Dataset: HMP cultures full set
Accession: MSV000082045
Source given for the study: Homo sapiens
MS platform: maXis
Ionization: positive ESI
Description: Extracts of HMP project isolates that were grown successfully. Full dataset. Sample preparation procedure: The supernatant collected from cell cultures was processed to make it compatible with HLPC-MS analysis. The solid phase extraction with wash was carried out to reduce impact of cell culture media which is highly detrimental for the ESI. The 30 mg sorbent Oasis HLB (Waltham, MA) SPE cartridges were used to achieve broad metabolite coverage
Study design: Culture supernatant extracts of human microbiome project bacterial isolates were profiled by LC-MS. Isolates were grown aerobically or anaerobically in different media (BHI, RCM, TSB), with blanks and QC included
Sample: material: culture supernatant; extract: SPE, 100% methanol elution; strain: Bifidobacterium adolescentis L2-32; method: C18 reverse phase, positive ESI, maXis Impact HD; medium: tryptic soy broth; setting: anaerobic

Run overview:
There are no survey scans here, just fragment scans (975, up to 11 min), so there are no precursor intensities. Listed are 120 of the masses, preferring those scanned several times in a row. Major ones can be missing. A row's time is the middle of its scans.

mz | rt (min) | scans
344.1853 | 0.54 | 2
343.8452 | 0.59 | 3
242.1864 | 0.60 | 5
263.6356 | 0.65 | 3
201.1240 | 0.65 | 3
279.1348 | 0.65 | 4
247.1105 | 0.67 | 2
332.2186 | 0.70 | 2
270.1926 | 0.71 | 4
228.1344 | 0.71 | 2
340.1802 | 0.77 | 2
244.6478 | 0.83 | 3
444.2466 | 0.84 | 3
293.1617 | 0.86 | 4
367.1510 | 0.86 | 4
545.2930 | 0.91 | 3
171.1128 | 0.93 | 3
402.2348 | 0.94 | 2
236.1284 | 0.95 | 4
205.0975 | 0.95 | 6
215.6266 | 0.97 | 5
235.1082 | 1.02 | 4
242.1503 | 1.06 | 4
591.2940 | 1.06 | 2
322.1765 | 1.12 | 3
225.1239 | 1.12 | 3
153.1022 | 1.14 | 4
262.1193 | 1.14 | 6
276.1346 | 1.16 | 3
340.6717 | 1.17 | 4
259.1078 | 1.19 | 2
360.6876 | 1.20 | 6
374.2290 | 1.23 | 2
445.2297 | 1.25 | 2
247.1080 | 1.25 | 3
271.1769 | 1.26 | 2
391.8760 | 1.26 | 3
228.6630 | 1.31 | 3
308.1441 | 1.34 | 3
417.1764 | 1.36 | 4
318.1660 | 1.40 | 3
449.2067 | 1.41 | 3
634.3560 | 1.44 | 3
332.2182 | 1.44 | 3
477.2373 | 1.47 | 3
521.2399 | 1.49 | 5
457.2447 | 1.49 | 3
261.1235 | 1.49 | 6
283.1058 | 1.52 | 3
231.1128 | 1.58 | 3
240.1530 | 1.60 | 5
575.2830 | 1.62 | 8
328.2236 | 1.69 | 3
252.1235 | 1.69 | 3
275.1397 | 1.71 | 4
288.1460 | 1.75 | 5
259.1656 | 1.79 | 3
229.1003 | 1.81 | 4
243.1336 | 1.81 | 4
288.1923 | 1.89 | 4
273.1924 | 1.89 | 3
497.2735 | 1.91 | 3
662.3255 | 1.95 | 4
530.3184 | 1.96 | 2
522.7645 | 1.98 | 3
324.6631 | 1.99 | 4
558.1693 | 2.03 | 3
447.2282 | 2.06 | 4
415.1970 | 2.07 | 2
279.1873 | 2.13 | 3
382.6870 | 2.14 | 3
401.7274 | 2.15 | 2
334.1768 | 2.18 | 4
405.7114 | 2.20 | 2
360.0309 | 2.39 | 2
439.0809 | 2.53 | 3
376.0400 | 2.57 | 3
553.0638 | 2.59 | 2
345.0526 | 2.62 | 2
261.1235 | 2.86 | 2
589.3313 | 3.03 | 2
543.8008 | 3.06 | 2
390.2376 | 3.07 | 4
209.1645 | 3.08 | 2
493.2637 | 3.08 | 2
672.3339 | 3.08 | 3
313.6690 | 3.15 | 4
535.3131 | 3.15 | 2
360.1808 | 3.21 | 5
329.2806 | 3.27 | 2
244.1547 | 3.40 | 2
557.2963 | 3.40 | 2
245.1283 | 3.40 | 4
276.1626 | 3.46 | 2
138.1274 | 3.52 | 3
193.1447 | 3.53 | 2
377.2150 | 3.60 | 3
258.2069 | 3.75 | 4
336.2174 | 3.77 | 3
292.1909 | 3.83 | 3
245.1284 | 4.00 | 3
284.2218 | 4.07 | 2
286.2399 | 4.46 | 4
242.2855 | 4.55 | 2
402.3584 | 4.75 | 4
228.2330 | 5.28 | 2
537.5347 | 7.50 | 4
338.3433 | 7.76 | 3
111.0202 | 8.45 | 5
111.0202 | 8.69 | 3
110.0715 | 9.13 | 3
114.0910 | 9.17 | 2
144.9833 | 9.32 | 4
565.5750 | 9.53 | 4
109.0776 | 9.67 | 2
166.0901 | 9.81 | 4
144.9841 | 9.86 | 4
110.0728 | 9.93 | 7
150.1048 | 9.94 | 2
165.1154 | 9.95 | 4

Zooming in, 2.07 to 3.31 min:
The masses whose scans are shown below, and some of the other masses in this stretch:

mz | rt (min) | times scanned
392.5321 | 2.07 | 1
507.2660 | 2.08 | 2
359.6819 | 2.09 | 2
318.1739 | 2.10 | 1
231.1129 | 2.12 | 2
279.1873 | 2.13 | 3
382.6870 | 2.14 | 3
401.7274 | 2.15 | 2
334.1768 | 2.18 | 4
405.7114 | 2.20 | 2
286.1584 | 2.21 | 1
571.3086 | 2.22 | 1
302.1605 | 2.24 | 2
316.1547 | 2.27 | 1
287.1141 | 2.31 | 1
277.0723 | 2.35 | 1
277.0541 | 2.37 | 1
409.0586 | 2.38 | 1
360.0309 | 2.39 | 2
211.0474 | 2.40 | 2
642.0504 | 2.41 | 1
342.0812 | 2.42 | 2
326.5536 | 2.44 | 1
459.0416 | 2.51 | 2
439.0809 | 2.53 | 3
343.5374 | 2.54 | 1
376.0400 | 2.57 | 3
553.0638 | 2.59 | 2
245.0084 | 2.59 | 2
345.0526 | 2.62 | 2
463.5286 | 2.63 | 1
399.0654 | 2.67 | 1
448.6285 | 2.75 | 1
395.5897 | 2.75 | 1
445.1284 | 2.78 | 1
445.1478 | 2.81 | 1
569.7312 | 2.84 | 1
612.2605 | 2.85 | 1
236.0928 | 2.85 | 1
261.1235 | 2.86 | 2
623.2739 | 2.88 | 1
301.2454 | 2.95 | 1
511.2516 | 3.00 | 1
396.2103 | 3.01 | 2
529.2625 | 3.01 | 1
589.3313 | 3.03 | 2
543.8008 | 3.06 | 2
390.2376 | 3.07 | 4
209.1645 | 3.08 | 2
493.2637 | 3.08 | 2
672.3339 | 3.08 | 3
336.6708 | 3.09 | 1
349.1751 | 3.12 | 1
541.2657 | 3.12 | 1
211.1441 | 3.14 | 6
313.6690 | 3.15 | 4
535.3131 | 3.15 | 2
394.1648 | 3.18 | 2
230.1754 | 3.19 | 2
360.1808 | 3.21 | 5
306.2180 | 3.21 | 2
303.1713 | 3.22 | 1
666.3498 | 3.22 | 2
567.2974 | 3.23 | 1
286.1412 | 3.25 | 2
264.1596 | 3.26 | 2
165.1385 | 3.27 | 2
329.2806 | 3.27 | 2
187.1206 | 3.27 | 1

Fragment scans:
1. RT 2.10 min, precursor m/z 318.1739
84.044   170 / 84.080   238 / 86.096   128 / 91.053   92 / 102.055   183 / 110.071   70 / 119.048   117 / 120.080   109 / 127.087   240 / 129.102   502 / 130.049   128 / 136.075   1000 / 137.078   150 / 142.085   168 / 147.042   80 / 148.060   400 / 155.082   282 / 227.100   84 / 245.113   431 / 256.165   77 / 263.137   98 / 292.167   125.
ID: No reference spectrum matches. Formula: undetermined. Low-mass fragments fit 120.080 C8H10N+, 102.055 C4H8NO2+, 86.096 C5H12N+, 84.080 C5H10N+, 84.044 C4H6NO+.

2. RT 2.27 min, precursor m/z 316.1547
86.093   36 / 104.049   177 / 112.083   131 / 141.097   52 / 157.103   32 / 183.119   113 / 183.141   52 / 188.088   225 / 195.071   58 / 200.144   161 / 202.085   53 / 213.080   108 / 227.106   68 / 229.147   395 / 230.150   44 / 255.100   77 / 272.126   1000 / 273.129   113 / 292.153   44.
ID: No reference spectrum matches. Tentative formulas, best first: C18H22NO4+ 0.92. If right, neutral C18H21NO4, [M+H]+. Assuming C18H22NO4+: assigned ions: 272.126 C16H18NO3+, 255.100 C16H15O3+, 227.106 C15H15O2+, 202.085 C12H12NO2+, 200.144 C14H18N+, 104.049 C7H6N+.

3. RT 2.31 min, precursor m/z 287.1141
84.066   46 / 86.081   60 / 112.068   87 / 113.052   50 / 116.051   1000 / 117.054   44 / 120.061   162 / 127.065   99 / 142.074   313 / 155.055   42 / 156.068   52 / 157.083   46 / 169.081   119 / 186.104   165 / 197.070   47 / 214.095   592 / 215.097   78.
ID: Ion formula probably C14H15N4O3+. A better scan would help confirm this. Some main peaks are unassigned, so the spectrum may be mixed.

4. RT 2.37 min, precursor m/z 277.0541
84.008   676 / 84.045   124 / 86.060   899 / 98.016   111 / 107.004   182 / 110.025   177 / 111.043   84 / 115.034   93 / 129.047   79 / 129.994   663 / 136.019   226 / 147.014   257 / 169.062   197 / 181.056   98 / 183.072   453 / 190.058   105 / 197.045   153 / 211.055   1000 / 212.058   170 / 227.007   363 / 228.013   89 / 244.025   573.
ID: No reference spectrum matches. Tentative formulas, best first: C10H12F2N2O3P+ 0.16. Low-mass fragments fit 86.060 C4H8NO+, 84.045 C4H6NO+, 84.008 C3H2NO2+.

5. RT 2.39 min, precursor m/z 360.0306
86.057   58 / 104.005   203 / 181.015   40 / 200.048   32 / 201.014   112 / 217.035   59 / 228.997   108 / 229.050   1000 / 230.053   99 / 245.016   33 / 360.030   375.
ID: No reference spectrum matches. Tentative formulas, best first: C12H14N3O6S2+ 0.17.

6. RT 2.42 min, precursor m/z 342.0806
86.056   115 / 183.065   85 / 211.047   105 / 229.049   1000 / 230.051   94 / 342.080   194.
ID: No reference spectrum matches. Tentative formulas, best first: C14H16NO9+ 0.59. Assuming C14H16NO9+: fragment formulas: 229.049 C13H9O4+, 183.065 C9H11O4+.

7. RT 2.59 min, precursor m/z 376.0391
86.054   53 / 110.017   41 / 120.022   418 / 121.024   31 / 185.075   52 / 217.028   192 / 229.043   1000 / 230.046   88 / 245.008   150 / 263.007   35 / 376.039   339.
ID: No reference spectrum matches. Tentative formulas, best first: C16H11FN3O5S+ 0.42.

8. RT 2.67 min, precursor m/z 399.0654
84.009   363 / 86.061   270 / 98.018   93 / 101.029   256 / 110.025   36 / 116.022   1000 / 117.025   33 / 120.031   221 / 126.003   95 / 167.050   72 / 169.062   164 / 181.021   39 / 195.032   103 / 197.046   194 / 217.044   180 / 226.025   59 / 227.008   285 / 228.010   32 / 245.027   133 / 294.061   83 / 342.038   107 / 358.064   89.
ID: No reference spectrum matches. Formula: undetermined. Low-mass fragments fit 86.061 C4H8NO+, 84.009 C3H2NO2+.

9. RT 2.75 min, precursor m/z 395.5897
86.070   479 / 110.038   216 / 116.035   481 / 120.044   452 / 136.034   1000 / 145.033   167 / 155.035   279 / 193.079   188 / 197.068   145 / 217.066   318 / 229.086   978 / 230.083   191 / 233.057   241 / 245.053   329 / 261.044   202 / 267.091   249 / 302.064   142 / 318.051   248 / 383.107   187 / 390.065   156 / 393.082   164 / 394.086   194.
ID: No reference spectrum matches. Formula: undetermined. Low-mass fragments fit 116.035 C4H6NO3+, 86.070 C3H8N3+.

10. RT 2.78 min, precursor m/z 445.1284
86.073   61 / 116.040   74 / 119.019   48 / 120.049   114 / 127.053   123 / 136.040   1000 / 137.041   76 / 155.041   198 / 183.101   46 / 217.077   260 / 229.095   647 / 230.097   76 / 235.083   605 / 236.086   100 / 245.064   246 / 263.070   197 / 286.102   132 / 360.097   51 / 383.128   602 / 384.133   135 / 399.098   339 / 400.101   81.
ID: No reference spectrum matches. Tentative formulas, best first: C18H25N2O9S+ 0.08.

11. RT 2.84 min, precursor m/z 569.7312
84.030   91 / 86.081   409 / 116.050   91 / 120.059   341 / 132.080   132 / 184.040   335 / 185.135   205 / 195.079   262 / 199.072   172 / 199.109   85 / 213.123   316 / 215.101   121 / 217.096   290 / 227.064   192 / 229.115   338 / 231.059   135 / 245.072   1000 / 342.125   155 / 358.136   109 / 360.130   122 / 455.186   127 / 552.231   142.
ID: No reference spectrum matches. Formula: undetermined. Low-mass fragments fit 116.050 C8H6N+.

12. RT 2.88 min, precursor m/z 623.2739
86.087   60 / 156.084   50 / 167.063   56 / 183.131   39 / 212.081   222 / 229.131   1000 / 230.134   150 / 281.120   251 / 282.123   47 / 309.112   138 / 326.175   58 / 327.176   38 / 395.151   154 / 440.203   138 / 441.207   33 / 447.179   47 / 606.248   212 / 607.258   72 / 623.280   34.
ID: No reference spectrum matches. Tentative formulas, best first: C29H43N4O9S+ 0.11. Precursor loses NH3 to 606.248.

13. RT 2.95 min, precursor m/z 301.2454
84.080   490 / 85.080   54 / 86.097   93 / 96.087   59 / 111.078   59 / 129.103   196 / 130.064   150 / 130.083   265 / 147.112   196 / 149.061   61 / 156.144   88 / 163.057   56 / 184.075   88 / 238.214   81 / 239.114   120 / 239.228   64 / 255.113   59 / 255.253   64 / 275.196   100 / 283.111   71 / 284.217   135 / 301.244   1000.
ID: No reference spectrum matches. Formula: undetermined. Low-mass fragments fit 147.112 C6H15N2O2+, 86.097 C5H12N+, 84.080 C5H10N+.

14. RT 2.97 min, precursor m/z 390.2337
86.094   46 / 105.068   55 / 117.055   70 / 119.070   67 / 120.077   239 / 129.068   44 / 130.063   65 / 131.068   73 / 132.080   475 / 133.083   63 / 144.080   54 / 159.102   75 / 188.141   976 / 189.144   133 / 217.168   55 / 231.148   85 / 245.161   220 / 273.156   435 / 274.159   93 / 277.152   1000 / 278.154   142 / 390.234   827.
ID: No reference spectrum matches. Formula: undetermined. Low-mass fragments fit 159.102 C8H15O3+, 119.070 C5H11O3+, 117.055 C5H9O3+.

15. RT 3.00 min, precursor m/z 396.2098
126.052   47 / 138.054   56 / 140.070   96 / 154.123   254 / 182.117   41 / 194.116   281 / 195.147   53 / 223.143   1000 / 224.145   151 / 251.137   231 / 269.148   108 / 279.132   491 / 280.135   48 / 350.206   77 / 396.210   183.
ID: C19H30N3O6+; most likely C19H29N3O6 as [M+H]+. No structure assigned. (p = 0.76).
Peaks: 396.210: C19H30N3O6+ precursor; 350.206: C18H28N3O4+ loss of CH2O2; 279.132: C14H19N2O4+; 269.148: C13H21N2O4+; 251.137: C13H19N2O3+; 223.143: C12H19N2O2+; 194.116: C11H16NO2+; 182.117: C10H16NO2+; 154.123: C9H16NO+; 140.070: C7H10NO2+; 138.054: C7H8NO2+

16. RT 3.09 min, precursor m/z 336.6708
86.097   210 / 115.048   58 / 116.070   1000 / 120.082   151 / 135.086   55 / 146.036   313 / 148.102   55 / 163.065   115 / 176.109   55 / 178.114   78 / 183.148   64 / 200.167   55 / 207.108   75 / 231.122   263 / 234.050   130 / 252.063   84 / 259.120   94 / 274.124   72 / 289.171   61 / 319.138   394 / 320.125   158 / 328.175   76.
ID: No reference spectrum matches. Formula: undetermined. Low-mass fragments fit 116.070 C5H10NO2+, 86.097 C5H12N+.

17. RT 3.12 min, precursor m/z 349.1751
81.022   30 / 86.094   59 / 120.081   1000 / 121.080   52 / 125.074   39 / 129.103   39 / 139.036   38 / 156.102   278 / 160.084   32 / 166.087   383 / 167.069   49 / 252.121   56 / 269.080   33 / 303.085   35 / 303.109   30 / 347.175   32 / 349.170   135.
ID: C18H25N2O5+; most likely C18H24N2O5 as [M+H]+. No structure assigned. (p = 0.84). Likely class: Carboxylic acids and derivatives.
Peaks: 252.121: C13H18NO4+ loss of C5H7NO; 166.087: C9H12NO2+; 156.102: C8H14NO2+; 120.081: C8H10N+

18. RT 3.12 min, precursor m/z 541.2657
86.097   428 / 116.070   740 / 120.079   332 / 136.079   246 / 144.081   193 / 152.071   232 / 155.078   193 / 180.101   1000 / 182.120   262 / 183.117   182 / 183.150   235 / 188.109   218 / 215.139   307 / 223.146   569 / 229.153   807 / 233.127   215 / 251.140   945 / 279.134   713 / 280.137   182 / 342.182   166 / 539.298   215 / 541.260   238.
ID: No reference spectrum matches. Formula: undetermined. Low-mass fragments fit 152.071 C8H10NO2+, 144.081 C10H10N+, 116.070 C5H10NO2+, 86.097 C5H12N+.

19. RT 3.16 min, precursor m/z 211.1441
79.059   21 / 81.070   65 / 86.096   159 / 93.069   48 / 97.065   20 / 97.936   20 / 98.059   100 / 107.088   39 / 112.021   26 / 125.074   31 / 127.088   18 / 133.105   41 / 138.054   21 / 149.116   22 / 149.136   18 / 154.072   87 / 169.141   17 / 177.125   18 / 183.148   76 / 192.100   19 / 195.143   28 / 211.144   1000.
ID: The ion is C11H19N2O2+. (p = 0.99).
Ranked candidates for C11H18N2O2 [M+H]+: 0.11 Cyclo(proline-leucine), CC(C)CC1NC(=O)C2CCCN2C1=O; 0.89 not listed
Peaks: 211.144: C11H19N2O2+ precursor; 183.148: C10H19N2O+ loss of CO; 138.054: C7H8NO2+ loss of C4H11N; 98.059: C5H8NO+; 97.065: C6H9O+; 93.069: C7H9+; 86.096: C5H12N+; 81.070: C6H9+

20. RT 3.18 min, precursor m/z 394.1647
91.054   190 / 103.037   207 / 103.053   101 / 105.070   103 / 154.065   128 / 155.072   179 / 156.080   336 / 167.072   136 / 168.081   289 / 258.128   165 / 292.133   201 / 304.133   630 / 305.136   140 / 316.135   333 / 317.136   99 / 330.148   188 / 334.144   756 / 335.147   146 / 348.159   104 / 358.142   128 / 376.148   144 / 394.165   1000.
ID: Ion formula probably C23H24NO5+. (p = 0.68).
Peaks: 394.165: C23H24NO5+ precursor; 358.142: C23H20NO3+ loss of 2 H2O; 348.159: C22H22NO3+ loss of CH2O2; 334.144: C21H20NO3+ loss of C2H4O2; 330.148: C22H20NO2+ loss of CH2O2 + H2O; 316.135: C21H18NO2+ loss of C2H6O3; 304.133: C20H18NO2+ loss of C3H6O3; 292.133: C19H18NO2+; 258.128: C19H16N+; 168.081: C12H10N+; 167.072: C12H9N+•; 156.080: C11H10N+; 155.072: C11H9N+•; 154.065: C11H8N+; 105.070: C8H9+; 91.054: C7H7+

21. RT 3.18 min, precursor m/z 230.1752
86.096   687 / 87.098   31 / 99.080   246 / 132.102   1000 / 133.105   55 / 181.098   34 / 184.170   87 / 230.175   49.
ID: C12H24NO3+; most likely C12H23NO3 as [M+H]+. No structure assigned. (p = 1.00). Likely class: Carboxylic acids and derivatives.
Peaks: 230.175: C12H24NO3+ precursor; 184.170: C11H22NO+ loss of CH2O2; 132.102: C6H14NO2+ loss of C6H10O; 99.080: C6H11O+; 86.096: C5H12N+

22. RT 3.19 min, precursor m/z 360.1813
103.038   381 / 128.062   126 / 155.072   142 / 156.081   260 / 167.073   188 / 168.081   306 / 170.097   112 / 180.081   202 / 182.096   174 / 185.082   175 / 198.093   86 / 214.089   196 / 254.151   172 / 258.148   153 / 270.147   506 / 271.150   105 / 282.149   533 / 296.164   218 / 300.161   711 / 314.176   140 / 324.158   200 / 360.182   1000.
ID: C20H26NO5+; most likely C20H25NO5 as [M+H]+. No structure assigned. (p = 0.95).
Peaks: 360.182: C20H26NO5+ precursor; 324.158: C20H22NO3+ loss of 2 H2O; 314.176: C19H24NO3+ loss of CH2O2; 300.161: C18H22NO3+ loss of C2H4O2; 296.164: C19H22NO2+ loss of CH2O2 + H2O; 282.149: C18H20NO2+ loss of C2H6O3; 270.147: C17H20NO2+ loss of C3H6O3; 258.148: C16H20NO2+; 254.151: C14H22O4+•; 185.082: C9H13O4+; 182.096: C13H12N+; 180.081: C13H10N+; 170.097: C12H12N+; 168.081: C12H10N+; 167.073: C12H9N+•; 156.081: C11H10N+; 155.072: C11H9N+•; 128.062: C10H8+•; 103.038: C4H7O3+

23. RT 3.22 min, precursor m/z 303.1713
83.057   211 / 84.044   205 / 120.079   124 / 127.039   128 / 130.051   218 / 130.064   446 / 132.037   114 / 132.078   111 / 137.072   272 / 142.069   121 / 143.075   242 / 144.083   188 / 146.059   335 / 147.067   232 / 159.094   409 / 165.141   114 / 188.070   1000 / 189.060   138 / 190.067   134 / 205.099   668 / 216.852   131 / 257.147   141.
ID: C17H23N2O3+; most likely C17H22N2O3 as [M+H]+. No structure assigned.

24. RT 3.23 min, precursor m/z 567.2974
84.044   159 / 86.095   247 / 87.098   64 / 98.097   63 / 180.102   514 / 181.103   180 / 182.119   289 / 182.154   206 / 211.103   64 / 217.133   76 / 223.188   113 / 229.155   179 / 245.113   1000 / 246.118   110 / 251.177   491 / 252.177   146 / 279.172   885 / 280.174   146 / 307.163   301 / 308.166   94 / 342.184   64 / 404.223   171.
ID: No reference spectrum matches. Formula: undetermined. Low-mass fragments fit 98.097 C6H12N+, 86.095 C5H12N+, 84.044 C4H6NO+.

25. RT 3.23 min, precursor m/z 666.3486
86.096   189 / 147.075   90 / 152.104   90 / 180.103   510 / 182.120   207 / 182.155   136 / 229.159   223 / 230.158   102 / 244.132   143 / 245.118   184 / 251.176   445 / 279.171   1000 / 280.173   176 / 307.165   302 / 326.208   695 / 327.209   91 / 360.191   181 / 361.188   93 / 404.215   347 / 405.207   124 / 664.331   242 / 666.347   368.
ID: Ion formula probably C35H48N5O8+. (p = 0.61).
Peaks: 666.347: C35H48N5O8+ precursor; 405.207: C26H29O4+; 360.191: C19H26N3O4+; 326.208: C16H28N3O4+; 307.165: C16H23N2O4+; 279.171: C15H23N2O3+; 251.176: C14H23N2O2+; 245.118: C15H17O3+; 244.132: C15H18NO2+; 229.159: C16H21O+; 182.155: C11H20NO+; 180.103: C10H14NO2+; 86.096: C5H12N+

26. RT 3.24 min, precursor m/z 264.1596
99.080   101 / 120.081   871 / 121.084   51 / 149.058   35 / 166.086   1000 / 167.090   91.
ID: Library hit: Phe-C6:0; C15H21NO3; [M+H]+; CCCCCC(=O)NC(Cc1ccccc1)C(=O)O.
Peaks: 166.086: C9H12NO2+ from *NC(Cc1ccccc1)C(=O)O; 120.081: C8H10N+ phenylalanine immonium; 99.080: C6H11O+ from *C(=O)CCCCC

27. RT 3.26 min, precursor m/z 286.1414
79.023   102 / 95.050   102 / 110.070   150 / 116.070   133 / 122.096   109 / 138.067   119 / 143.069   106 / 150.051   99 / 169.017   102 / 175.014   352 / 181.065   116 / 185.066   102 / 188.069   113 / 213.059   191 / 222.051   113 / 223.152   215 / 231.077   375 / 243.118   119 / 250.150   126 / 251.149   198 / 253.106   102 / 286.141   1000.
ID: Appears at about the same time as scan 26, and together they fit one molecule, C15H21NO3, as [M+H]+ there and [M+Na]+ here. That would make the ion C15H21NNaO3+.

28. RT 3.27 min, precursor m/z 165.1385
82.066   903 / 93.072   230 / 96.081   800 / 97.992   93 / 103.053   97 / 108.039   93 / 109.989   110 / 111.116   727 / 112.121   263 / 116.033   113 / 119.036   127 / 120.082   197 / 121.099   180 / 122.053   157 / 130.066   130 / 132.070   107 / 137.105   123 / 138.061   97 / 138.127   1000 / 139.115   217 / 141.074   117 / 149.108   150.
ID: C10H17N2+; most likely C10H16N2 as [M+H]+. No structure assigned. (p = 0.90).
Ranked candidates for C10H16N2 [M+H]+: 0.08 decanedinitrile, N#CCCCCCCCCC#N; 0.06 C1=C(C2=NCCCC2)CCCN1; 0.86 not listed
Peaks: 149.108: C9H13N2+ loss of CH4; 138.127: C9H16N+ loss of HCN; 120.082: C8H10N+ loss of C2H7N; 111.116: C8H15+ loss of C2H2N2; 96.081: C6H10N+ loss of C4H7N; 82.066: C5H8N+ loss of C5H9N

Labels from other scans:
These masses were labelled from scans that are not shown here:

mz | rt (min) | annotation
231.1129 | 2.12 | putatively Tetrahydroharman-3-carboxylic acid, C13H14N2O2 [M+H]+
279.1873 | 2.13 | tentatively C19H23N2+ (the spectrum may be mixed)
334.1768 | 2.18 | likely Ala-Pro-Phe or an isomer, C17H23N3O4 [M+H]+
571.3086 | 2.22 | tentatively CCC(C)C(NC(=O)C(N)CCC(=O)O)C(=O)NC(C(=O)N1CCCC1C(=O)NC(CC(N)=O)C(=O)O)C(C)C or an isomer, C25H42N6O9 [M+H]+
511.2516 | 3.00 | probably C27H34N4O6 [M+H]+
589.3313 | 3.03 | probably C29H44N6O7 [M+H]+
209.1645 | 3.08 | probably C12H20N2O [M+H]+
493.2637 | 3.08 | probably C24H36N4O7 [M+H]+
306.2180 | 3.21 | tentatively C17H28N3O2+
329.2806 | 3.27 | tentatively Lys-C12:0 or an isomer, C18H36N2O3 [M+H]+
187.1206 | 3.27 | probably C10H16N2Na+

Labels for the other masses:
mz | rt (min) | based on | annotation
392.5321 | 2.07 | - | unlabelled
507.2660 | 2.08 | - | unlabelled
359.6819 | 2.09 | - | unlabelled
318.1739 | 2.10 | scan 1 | unlabelled
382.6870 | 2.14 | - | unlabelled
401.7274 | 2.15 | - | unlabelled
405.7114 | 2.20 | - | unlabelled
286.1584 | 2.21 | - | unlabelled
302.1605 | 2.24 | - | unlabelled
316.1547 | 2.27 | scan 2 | unlabelled
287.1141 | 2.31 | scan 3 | tentatively C14H15N4O3+ (the spectrum may be mixed)
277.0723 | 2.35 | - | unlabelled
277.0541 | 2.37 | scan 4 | unlabelled
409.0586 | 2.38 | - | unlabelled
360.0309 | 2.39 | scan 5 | unlabelled
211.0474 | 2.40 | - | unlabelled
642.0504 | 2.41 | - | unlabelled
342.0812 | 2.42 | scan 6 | unlabelled
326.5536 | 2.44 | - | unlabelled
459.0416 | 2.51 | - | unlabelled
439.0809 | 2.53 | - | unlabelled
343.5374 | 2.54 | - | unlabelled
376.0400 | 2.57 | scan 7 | unlabelled
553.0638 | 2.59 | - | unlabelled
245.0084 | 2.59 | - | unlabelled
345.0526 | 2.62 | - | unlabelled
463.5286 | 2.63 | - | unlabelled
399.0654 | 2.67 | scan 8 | unlabelled
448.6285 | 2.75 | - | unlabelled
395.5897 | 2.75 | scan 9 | unlabelled
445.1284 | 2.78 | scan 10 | unlabelled
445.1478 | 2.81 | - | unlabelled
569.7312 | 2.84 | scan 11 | unlabelled
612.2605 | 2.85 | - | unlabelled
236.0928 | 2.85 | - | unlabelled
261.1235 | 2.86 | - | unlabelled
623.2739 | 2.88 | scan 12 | unlabelled
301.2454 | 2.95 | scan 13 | unlabelled
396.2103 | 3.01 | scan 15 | probably C19H29N3O6 [M+H]+
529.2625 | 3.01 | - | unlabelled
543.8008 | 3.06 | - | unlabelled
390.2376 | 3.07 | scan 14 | unlabelled
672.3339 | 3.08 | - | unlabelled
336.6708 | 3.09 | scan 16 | unlabelled
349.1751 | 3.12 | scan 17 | probably C18H24N2O5 [M+H]+
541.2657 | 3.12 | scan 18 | unlabelled
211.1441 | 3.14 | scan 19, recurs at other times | C11H19N2O2+ (perhaps background, or a peak's tail)
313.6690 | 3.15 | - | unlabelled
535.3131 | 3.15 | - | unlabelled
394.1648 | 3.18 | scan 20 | tentatively C23H24NO5+
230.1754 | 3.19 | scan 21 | probably C12H23NO3 [M+H]+
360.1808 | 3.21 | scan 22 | probably C20H25NO5 [M+H]+
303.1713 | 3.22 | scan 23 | probably C17H22N2O3 [M+H]+
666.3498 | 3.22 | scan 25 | tentatively C35H48N5O8+
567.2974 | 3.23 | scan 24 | unlabelled
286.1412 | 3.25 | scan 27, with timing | probably [M+Na]+ of the molecule that gives 264.1596 (putatively Phe-C6:0)
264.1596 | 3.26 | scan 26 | putatively Phe-C6:0, C15H21NO3 [M+H]+
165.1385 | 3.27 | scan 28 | probably C10H16N2 [M+H]+

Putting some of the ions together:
- At 3.26 min, 2 masses probably come from one molecule, putatively Phe-C6:0 (C15H21NO3): 264.1596 [M+H]+ and 286.1412 [M+Na]+.